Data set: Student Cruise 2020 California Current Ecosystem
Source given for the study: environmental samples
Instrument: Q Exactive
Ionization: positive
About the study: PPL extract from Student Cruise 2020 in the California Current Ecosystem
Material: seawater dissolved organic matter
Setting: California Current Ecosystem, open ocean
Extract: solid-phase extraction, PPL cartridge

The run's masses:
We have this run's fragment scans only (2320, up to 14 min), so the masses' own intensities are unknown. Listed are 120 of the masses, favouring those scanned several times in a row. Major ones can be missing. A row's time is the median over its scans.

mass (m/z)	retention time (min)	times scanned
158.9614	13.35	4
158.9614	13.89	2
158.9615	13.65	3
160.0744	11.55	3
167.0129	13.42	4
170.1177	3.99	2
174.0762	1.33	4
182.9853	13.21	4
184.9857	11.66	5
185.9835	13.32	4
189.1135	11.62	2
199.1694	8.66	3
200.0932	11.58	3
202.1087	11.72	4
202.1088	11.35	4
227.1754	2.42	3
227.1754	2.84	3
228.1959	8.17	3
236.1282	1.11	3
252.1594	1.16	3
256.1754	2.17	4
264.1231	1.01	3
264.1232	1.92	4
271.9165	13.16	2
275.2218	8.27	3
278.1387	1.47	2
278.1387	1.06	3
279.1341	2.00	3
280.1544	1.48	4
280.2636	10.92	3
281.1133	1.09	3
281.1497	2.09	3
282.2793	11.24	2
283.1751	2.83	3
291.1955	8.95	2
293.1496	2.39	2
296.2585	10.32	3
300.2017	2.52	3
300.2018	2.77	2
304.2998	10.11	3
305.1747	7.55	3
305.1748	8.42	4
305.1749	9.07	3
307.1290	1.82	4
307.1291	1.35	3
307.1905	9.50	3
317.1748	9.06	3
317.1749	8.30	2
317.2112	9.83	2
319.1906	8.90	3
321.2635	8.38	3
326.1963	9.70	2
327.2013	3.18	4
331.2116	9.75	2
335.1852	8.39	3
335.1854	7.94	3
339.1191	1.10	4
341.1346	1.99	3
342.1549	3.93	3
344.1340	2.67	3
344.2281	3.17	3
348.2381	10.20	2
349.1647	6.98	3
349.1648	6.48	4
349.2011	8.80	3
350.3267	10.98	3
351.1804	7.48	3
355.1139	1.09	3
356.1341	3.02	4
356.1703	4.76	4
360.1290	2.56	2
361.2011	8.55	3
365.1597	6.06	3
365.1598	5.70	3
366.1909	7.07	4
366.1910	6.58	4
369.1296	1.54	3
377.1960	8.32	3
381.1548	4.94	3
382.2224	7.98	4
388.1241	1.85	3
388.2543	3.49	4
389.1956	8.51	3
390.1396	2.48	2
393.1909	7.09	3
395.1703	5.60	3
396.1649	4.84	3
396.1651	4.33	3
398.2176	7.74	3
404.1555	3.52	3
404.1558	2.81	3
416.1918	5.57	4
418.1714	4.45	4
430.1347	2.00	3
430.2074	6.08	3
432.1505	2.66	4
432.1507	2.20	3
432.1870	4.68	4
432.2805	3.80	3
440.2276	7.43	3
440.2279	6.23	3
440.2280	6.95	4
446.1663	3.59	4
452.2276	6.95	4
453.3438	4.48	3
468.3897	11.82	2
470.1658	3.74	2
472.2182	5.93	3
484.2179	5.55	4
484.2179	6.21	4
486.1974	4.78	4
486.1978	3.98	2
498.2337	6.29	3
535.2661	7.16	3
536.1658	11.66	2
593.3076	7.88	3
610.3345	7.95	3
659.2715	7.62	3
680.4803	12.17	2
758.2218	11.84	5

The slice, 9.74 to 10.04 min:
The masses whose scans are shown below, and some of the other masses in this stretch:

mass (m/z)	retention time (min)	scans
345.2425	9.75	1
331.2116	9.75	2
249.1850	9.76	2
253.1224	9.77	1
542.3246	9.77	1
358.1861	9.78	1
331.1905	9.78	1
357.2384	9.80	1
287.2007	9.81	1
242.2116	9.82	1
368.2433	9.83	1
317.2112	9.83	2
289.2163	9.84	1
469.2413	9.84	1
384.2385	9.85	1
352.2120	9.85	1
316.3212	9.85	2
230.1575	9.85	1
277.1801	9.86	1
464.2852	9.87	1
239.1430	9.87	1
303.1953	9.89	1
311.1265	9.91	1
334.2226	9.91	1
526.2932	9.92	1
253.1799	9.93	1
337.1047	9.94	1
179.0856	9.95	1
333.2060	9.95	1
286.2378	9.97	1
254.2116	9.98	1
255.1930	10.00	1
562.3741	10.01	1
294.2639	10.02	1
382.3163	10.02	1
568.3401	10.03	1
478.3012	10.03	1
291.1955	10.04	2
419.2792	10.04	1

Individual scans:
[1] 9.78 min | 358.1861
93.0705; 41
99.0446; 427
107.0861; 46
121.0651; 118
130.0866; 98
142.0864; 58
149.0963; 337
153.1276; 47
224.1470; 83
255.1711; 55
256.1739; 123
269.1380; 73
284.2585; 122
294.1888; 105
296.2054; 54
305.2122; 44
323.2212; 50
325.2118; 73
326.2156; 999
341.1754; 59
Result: Ion formula probably C17H28NO7+. This spectrum alone may not be enough to confirm it.

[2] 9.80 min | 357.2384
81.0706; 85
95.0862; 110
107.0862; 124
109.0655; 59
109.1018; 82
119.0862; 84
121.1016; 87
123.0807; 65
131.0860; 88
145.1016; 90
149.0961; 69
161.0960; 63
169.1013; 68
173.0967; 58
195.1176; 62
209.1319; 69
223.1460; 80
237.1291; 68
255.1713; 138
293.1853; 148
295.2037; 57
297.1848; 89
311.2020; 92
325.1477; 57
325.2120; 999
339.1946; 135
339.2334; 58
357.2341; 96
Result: Ion formula probably C18H33N2O5+.

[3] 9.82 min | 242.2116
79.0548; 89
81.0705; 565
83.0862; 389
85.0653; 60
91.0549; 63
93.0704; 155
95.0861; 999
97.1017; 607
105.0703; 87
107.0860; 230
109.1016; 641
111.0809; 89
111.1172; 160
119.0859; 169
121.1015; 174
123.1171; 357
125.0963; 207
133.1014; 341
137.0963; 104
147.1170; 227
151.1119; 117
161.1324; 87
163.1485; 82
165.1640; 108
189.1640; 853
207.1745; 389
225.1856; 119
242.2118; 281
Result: Composition C14H28NO2+; not identified further. Confidence 1.00.
Annotated peaks:
- 242.2118 precursor
- 225.1856 C14H25O2+ (NH3 lost)
- 207.1745 C14H23O+ (H2O + NH3 lost)
- 189.1640 C14H21+ (2 H2O + NH3 lost)
- 165.1640 C12H21+ (C2H7NO2 lost)
- 163.1485 C12H19+
- 161.1324 C12H17+
- 147.1170 C11H15+
- 133.1014 C10H13+
- 125.0963 C8H13O+
- 123.1171 C9H15+
- 121.1015 C9H13+
- 119.0859 C9H11+
- 111.1172 C8H15+
- 111.0809 C7H11O+
- 109.1016 C8H13+
- 107.0860 C8H11+
- 105.0703 C8H9+
- 97.1017 C7H13+
- 95.0861 C7H11+
- 93.0704 C7H9+
- 91.0549 C7H7+
- 85.0653 C5H9O+
- 83.0862 C6H11+
- 81.0705 C6H9+
- 79.0548 C6H7+

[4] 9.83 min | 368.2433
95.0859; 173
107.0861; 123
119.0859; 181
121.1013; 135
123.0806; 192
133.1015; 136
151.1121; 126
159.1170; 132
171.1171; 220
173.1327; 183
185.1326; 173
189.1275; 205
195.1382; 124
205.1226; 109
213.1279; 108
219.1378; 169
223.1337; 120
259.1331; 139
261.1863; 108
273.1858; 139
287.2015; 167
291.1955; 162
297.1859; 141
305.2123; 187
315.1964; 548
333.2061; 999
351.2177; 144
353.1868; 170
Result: Likely formula C20H30O5 ([M+NH4]+, ion C20H34NO5+). Confidence 0.98.
Annotated peaks:
- 351.2177 C20H31O5+ (NH3 lost)
- 315.1964 C20H27O3+ (2 H2O + NH3 lost)
- 305.2123 C19H29O3+ (CH5NO2 lost)
- 297.1859 C20H25O2+
- 287.2015 C19H27O2+
- 273.1858 C18H25O2+
- 261.1863 C17H25O2+
- 223.1337 C13H19O3+
- 205.1226 C13H17O2+
- 195.1382 C12H19O2+
- 189.1275 C13H17O+
- 185.1326 C14H17+
- 173.1327 C13H17+
- 171.1171 C13H15+
- 159.1170 C12H15+
- 151.1121 C10H15O+
- 133.1015 C10H13+
- 123.0806 C8H11O+
- 121.1013 C9H13+
- 119.0859 C9H11+
- 107.0861 C8H11+
- 95.0859 C7H11+

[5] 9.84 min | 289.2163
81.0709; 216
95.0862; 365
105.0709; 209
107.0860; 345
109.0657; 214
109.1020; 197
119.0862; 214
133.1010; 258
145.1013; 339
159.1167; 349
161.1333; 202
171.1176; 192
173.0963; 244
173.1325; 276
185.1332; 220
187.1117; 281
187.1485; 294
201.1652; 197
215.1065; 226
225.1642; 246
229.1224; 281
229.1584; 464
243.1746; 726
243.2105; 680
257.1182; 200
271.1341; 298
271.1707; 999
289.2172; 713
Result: Composition C19H29O2+; not identified further. Confidence 1.00.
Annotated peaks:
- 289.2172 precursor
- 243.1746 C17H23O+ (C2H6O lost)
- 225.1642 C17H21+
- 201.1652 C15H21+ (C4H8O2 lost)
- 187.1485 C14H19+
- 187.1117 C13H15O+
- 185.1332 C14H17+
- 173.1325 C13H17+
- 173.0963 C12H13O+
- 171.1176 C13H15+
- 161.1333 C12H17+
- 159.1167 C12H15+
- 145.1013 C11H13+
- 133.1010 C10H13+
- 119.0862 C9H11+
- 109.1020 C8H13+
- 109.0657 C7H9O+
- 107.0860 C8H11+
- 105.0709 C8H9+
- 95.0862 C7H11+
- 81.0709 C6H9+

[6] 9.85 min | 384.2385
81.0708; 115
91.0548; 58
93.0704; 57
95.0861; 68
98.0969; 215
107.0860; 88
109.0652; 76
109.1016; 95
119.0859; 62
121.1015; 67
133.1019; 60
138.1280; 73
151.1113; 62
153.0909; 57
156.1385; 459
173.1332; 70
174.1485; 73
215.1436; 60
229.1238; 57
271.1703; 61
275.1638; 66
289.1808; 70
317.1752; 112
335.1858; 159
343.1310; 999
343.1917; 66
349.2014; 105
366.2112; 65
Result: Composition C20H34NO6+; not identified further. A better scan would help confirm this. Confidence 0.93.
Annotated peaks:
- 349.2014 C20H29O5+ (H2O + NH3 lost)
- 335.1858 C19H27O5+
- 317.1752 C19H25O4+
- 289.1808 C18H25O3+
- 271.1703 C18H23O2+
- 173.1332 C13H17+
- 156.1385 C9H18NO+
- 153.0909 C9H13O2+
- 133.1019 C10H13+
- 121.1015 C9H13+
- 119.0859 C9H11+
- 109.1016 C8H13+
- 109.0652 C7H9O+
- 107.0860 C8H11+
- 95.0861 C7H11+
- 93.0704 C7H9+
- 91.0548 C7H7+
- 81.0708 C6H9+

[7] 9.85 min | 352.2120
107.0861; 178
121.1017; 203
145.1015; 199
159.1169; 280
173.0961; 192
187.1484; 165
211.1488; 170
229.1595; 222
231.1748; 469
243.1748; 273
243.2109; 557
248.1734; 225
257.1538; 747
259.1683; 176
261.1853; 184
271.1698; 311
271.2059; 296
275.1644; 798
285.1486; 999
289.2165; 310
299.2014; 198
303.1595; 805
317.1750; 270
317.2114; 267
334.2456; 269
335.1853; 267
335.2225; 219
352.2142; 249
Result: Likely formula C19H26O5 ([M+NH4]+, ion C19H30NO5+). Confidence 0.97.
Annotated peaks:
- 352.2142 precursor
- 317.1750 C19H25O4+ (H2O + NH3 lost)
- 303.1595 C18H23O4+
- 275.1644 C17H23O3+ (C2H7NO2 lost)
- 271.1698 C18H23O2+
- 261.1853 C17H25O2+ (C2H5NO3 lost)
- 257.1538 C17H21O2+
- 243.2109 C18H27+
- 243.1748 C17H23O+
- 231.1748 C16H23O+
- 229.1595 C16H21O+
- 211.1488 C16H19+
- 187.1484 C14H19+
- 173.0961 C12H13O+
- 159.1169 C12H15+
- 145.1015 C11H13+
- 121.1017 C9H13+
- 107.0861 C8H11+

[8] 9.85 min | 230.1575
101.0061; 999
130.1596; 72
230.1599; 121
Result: Composition C12H24NOS+; not identified further. Confidence 0.91.
Annotated peaks:
- 230.1599 precursor
- 130.1596 C8H20N+ (C4H4OS lost)
- 101.0061 C4H5OS+

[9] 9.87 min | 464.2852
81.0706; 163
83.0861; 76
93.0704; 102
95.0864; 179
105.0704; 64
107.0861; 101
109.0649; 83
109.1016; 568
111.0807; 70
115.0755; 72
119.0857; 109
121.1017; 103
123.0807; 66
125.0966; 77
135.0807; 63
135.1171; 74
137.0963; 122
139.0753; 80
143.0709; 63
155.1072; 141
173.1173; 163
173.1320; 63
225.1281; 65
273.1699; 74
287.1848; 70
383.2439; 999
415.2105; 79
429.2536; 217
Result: Likely formula C22H38O9 ([M+NH4]+, ion C22H42NO9+). Confidence 0.96.
Annotated peaks:
- 383.2439 C21H35O6+
- 273.1699 C14H25O5+
- 225.1281 C16H17O+
- 173.1173 C9H17O3+
- 155.1072 C9H15O2+
- 143.0709 C7H11O3+
- 139.0753 C8H11O2+
- 137.0963 C9H13O+
- 135.1171 C10H15+
- 135.0807 C9H11O+
- 125.0966 C8H13O+
- 123.0807 C8H11O+
- 121.1017 C9H13+
- 119.0857 C9H11+
- 115.0755 C6H11O2+
- 111.0807 C7H11O+
- 109.1016 C8H13+
- 109.0649 C7H9O+
- 107.0861 C8H11+
- 105.0704 C8H9+
- 95.0864 C7H11+
- 93.0704 C7H9+
- 83.0861 C6H11+
- 81.0706 C6H9+

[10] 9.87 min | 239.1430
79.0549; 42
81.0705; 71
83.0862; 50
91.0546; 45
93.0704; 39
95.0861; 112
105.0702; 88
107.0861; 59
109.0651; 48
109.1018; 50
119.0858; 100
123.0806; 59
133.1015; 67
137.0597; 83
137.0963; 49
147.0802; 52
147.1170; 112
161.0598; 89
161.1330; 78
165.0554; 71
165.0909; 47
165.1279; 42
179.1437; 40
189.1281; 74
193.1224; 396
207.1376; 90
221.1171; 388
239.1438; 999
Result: Ion formula probably C17H19O+.

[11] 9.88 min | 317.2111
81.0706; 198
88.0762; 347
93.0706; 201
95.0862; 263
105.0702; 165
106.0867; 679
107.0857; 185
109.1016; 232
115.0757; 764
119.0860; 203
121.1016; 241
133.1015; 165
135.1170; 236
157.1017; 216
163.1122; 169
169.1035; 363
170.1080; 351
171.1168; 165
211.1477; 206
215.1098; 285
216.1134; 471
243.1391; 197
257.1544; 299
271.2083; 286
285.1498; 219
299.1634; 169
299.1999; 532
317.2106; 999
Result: Likely formula C20H28O3 ([M+H]+, ion C20H29O3+). Confidence 0.73.
Annotated peaks:
- 317.2106 precursor
- 257.1544 C17H21O2+ (C3H8O lost)
- 243.1391 C16H19O2+ (C4H10O lost)
- 171.1168 C13H15+
- 163.1122 C11H15O+
- 157.1017 C12H13+
- 135.1170 C10H15+
- 133.1015 C10H13+
- 121.1016 C9H13+
- 119.0860 C9H11+
- 115.0757 C6H11O2+
- 109.1016 C8H13+
- 107.0857 C8H11+
- 105.0702 C8H9+
- 95.0862 C7H11+
- 93.0706 C7H9+
- 81.0706 C6H9+
Candidates for C20H28O3 [M+H]+, with the chance of each:
- hydroxyretinoate, CC(C=CC1=C(C)C(O)CCC1(C)C)=CC=CC(C)=CC(=O)O 12%
- CC1=CCCC2(C)OC2CCC(C)=CC2OC(=O)C(C)=C2CC1 3%
- not listed 85%

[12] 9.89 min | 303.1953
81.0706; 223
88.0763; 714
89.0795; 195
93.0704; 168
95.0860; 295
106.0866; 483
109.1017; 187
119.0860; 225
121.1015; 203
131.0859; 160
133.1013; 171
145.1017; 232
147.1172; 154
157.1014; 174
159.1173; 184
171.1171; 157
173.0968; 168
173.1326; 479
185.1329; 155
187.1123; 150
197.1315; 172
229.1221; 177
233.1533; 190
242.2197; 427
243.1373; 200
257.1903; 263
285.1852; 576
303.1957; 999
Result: Composition C19H27O3+; not identified further. Confidence 0.97.
Annotated peaks:
- 303.1957 precursor
- 285.1852 C19H25O2+ (H2O lost)
- 257.1903 C18H25O+ (CH2O2 lost)
- 187.1123 C13H15O+
- 185.1329 C14H17+
- 173.1326 C13H17+
- 173.0968 C12H13O+
- 171.1171 C13H15+
- 159.1173 C12H15+
- 157.1014 C12H13+
- 147.1172 C11H15+
- 145.1017 C11H13+
- 133.1013 C10H13+
- 131.0859 C10H11+
- 121.1015 C9H13+
- 119.0860 C9H11+
- 109.1017 C8H13+
- 95.0860 C7H11+
- 93.0704 C7H9+
- 81.0706 C6H9+
Candidates for C19H26O3 [M+H]+, with the chance of each:
- 19-hydroxyandrost-4-ene-3,17-dione, CC12CCC3C(CCC4=CC(=O)CCC43CO)C1CCC2=O 20%
- formestane, CC12CCC3C(CCC4=C(O)C(=O)CCC43C)C1CCC2=O 11%
- not listed 69%

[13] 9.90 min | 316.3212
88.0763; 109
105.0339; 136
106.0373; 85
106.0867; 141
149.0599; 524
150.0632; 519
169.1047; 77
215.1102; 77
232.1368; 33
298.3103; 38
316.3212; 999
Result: Composition C19H42NO2+; not identified further.

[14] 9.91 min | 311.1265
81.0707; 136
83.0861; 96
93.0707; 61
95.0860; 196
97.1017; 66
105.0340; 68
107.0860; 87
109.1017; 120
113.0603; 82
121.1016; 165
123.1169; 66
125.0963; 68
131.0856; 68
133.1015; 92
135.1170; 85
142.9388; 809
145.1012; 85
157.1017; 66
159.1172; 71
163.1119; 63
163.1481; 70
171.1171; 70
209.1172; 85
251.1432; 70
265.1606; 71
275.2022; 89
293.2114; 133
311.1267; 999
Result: Fragments with one fitting formula: 171.1171 C13H15+, 159.1172 C12H15+, 157.1017 C12H13+, 135.1170 C10H15+, 133.1015 C10H13+, 131.0856 C10H11+, 125.0963 C8H13O+, 123.1169 C9H15+, 121.1016 C9H13+, 113.0603 C6H9O2+, 109.1017 C8H13+, 107.0860 C8H11+, 97.1017 C7H13+, 95.0860 C7H11+, 93.0707 C7H9+, 83.0861 C6H11+.

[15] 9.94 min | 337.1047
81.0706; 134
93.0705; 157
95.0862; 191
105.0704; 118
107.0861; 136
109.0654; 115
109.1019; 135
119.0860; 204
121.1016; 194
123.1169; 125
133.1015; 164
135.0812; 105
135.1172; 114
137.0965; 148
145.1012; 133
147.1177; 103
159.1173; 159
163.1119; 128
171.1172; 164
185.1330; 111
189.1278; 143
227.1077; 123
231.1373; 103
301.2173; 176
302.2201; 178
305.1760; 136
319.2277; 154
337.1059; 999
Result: Ion formula probably C18H18NaO5+. Confidence 0.54.
Annotated peaks:
- 337.1059 precursor
- 227.1077 C15H15O2+
- 185.1330 C14H17+
- 171.1172 C13H15+
- 163.1119 C11H15O+
- 159.1173 C12H15+
- 147.1177 C11H15+
- 145.1012 C11H13+
- 137.0965 C9H13O+
- 135.1172 C10H15+
- 135.0812 C9H11O+
- 133.1015 C10H13+
- 121.1016 C9H13+
- 119.0860 C9H11+
- 109.1019 C8H13+
- 109.0654 C7H9O+
- 107.0861 C8H11+
- 105.0704 C8H9+
- 95.0862 C7H11+
- 93.0705 C7H9+
- 81.0706 C6H9+

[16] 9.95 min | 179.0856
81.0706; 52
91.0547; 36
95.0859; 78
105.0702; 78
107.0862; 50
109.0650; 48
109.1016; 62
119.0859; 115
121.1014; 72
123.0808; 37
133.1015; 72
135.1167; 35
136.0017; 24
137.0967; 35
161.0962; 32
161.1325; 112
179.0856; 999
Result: Unknown.

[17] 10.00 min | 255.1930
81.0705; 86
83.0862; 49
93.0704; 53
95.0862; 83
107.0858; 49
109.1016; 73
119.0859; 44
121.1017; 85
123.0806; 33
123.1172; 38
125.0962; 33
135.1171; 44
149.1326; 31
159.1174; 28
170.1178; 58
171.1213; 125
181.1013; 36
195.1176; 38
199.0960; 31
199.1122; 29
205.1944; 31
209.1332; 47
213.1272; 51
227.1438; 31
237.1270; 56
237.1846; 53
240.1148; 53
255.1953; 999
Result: Ion formula probably C15H27O3+. Confidence 0.65.
Annotated peaks:
- 255.1953 precursor
- 159.1174 C12H15+
- 149.1326 C11H17+
- 135.1171 C10H15+
- 125.0962 C8H13O+
- 123.1172 C9H15+
- 123.0806 C8H11O+
- 121.1017 C9H13+
- 119.0859 C9H11+
- 109.1016 C8H13+
- 107.0858 C8H11+
- 95.0862 C7H11+
- 93.0704 C7H9+
- 83.0862 C6H11+
- 81.0705 C6H9+

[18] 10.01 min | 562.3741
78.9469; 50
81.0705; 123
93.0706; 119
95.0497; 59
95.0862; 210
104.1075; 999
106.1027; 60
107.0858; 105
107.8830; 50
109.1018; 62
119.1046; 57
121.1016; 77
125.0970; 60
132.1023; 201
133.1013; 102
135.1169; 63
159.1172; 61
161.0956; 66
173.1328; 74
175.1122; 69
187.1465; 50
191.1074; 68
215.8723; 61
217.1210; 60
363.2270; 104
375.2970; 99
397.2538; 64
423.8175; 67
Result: [M+H]+ of C32H51NO7; probably LDGCC 22:6, CCC=CCC=CCC=CCC=CCC=CCC=CCCC(=O)OCC(O)COC(OCC[N+](C)(C)C)C(=O)[O-] or a near isomer. Confidence 0.75.
Annotated peaks:
- 191.1074 C12H15O2+
- 175.1122 C12H15O+
- 173.1328 C13H17+
- 159.1172 C12H15+
- 135.1169 C10H15+
- 133.1013 C10H13+
- 132.1023 C6H14NO2+
- 125.0970 C8H13O+
- 121.1016 C9H13+
- 109.1018 C8H13+
- 107.0858 C8H11+
- 104.1075 C5H14NO+
- 95.0862 C7H11+
- 95.0497 C6H7O+
- 93.0706 C7H9+
- 81.0705 C6H9+

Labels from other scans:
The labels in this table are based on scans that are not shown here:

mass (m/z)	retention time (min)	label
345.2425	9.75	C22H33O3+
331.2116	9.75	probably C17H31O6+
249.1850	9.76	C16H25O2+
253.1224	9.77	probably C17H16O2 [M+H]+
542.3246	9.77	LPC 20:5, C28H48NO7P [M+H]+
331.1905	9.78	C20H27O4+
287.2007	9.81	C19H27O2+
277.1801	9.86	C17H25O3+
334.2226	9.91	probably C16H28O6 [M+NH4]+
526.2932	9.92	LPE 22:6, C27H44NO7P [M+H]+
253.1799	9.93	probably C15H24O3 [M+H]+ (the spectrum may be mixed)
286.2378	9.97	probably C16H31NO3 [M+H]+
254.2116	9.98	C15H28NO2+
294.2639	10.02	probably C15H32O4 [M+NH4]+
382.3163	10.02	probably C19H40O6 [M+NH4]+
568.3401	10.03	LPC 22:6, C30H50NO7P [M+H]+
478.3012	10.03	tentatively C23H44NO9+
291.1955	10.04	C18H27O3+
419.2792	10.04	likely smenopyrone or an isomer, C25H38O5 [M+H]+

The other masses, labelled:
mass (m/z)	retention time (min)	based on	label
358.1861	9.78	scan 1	tentatively C17H28NO7+
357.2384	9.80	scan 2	tentatively C18H33N2O5+
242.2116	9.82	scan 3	C14H28NO2+
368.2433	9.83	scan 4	probably C20H30O5 [M+NH4]+
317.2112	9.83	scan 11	probably C20H28O3 [M+H]+
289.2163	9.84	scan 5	C19H29O2+
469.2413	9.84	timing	probably [M+Na]+ of the molecule that gives 464.2852 (C22H38O9)
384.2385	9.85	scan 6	probably C20H34NO6+
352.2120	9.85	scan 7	probably C19H26O5 [M+NH4]+
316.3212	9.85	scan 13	probably C19H42NO2+
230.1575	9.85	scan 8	C12H24NOS+
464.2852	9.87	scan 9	probably C22H38O9 [M+NH4]+
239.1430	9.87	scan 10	tentatively C17H19O+
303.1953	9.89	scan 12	C19H27O3+
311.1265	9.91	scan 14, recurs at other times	unlabelled (perhaps background, or a peak's tail)
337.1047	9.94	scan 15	tentatively C18H18NaO5+
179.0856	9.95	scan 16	unlabelled
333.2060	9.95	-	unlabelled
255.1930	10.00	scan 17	tentatively C15H27O3+
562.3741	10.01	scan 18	likely LDGCC 22:6 or an isomer, C32H51NO7 [M+H]+

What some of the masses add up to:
- At 9.87 min, 2 masses probably come from one molecule, C22H38O9: 464.2852 [M+NH4]+ and 469.2413 [M+Na]+.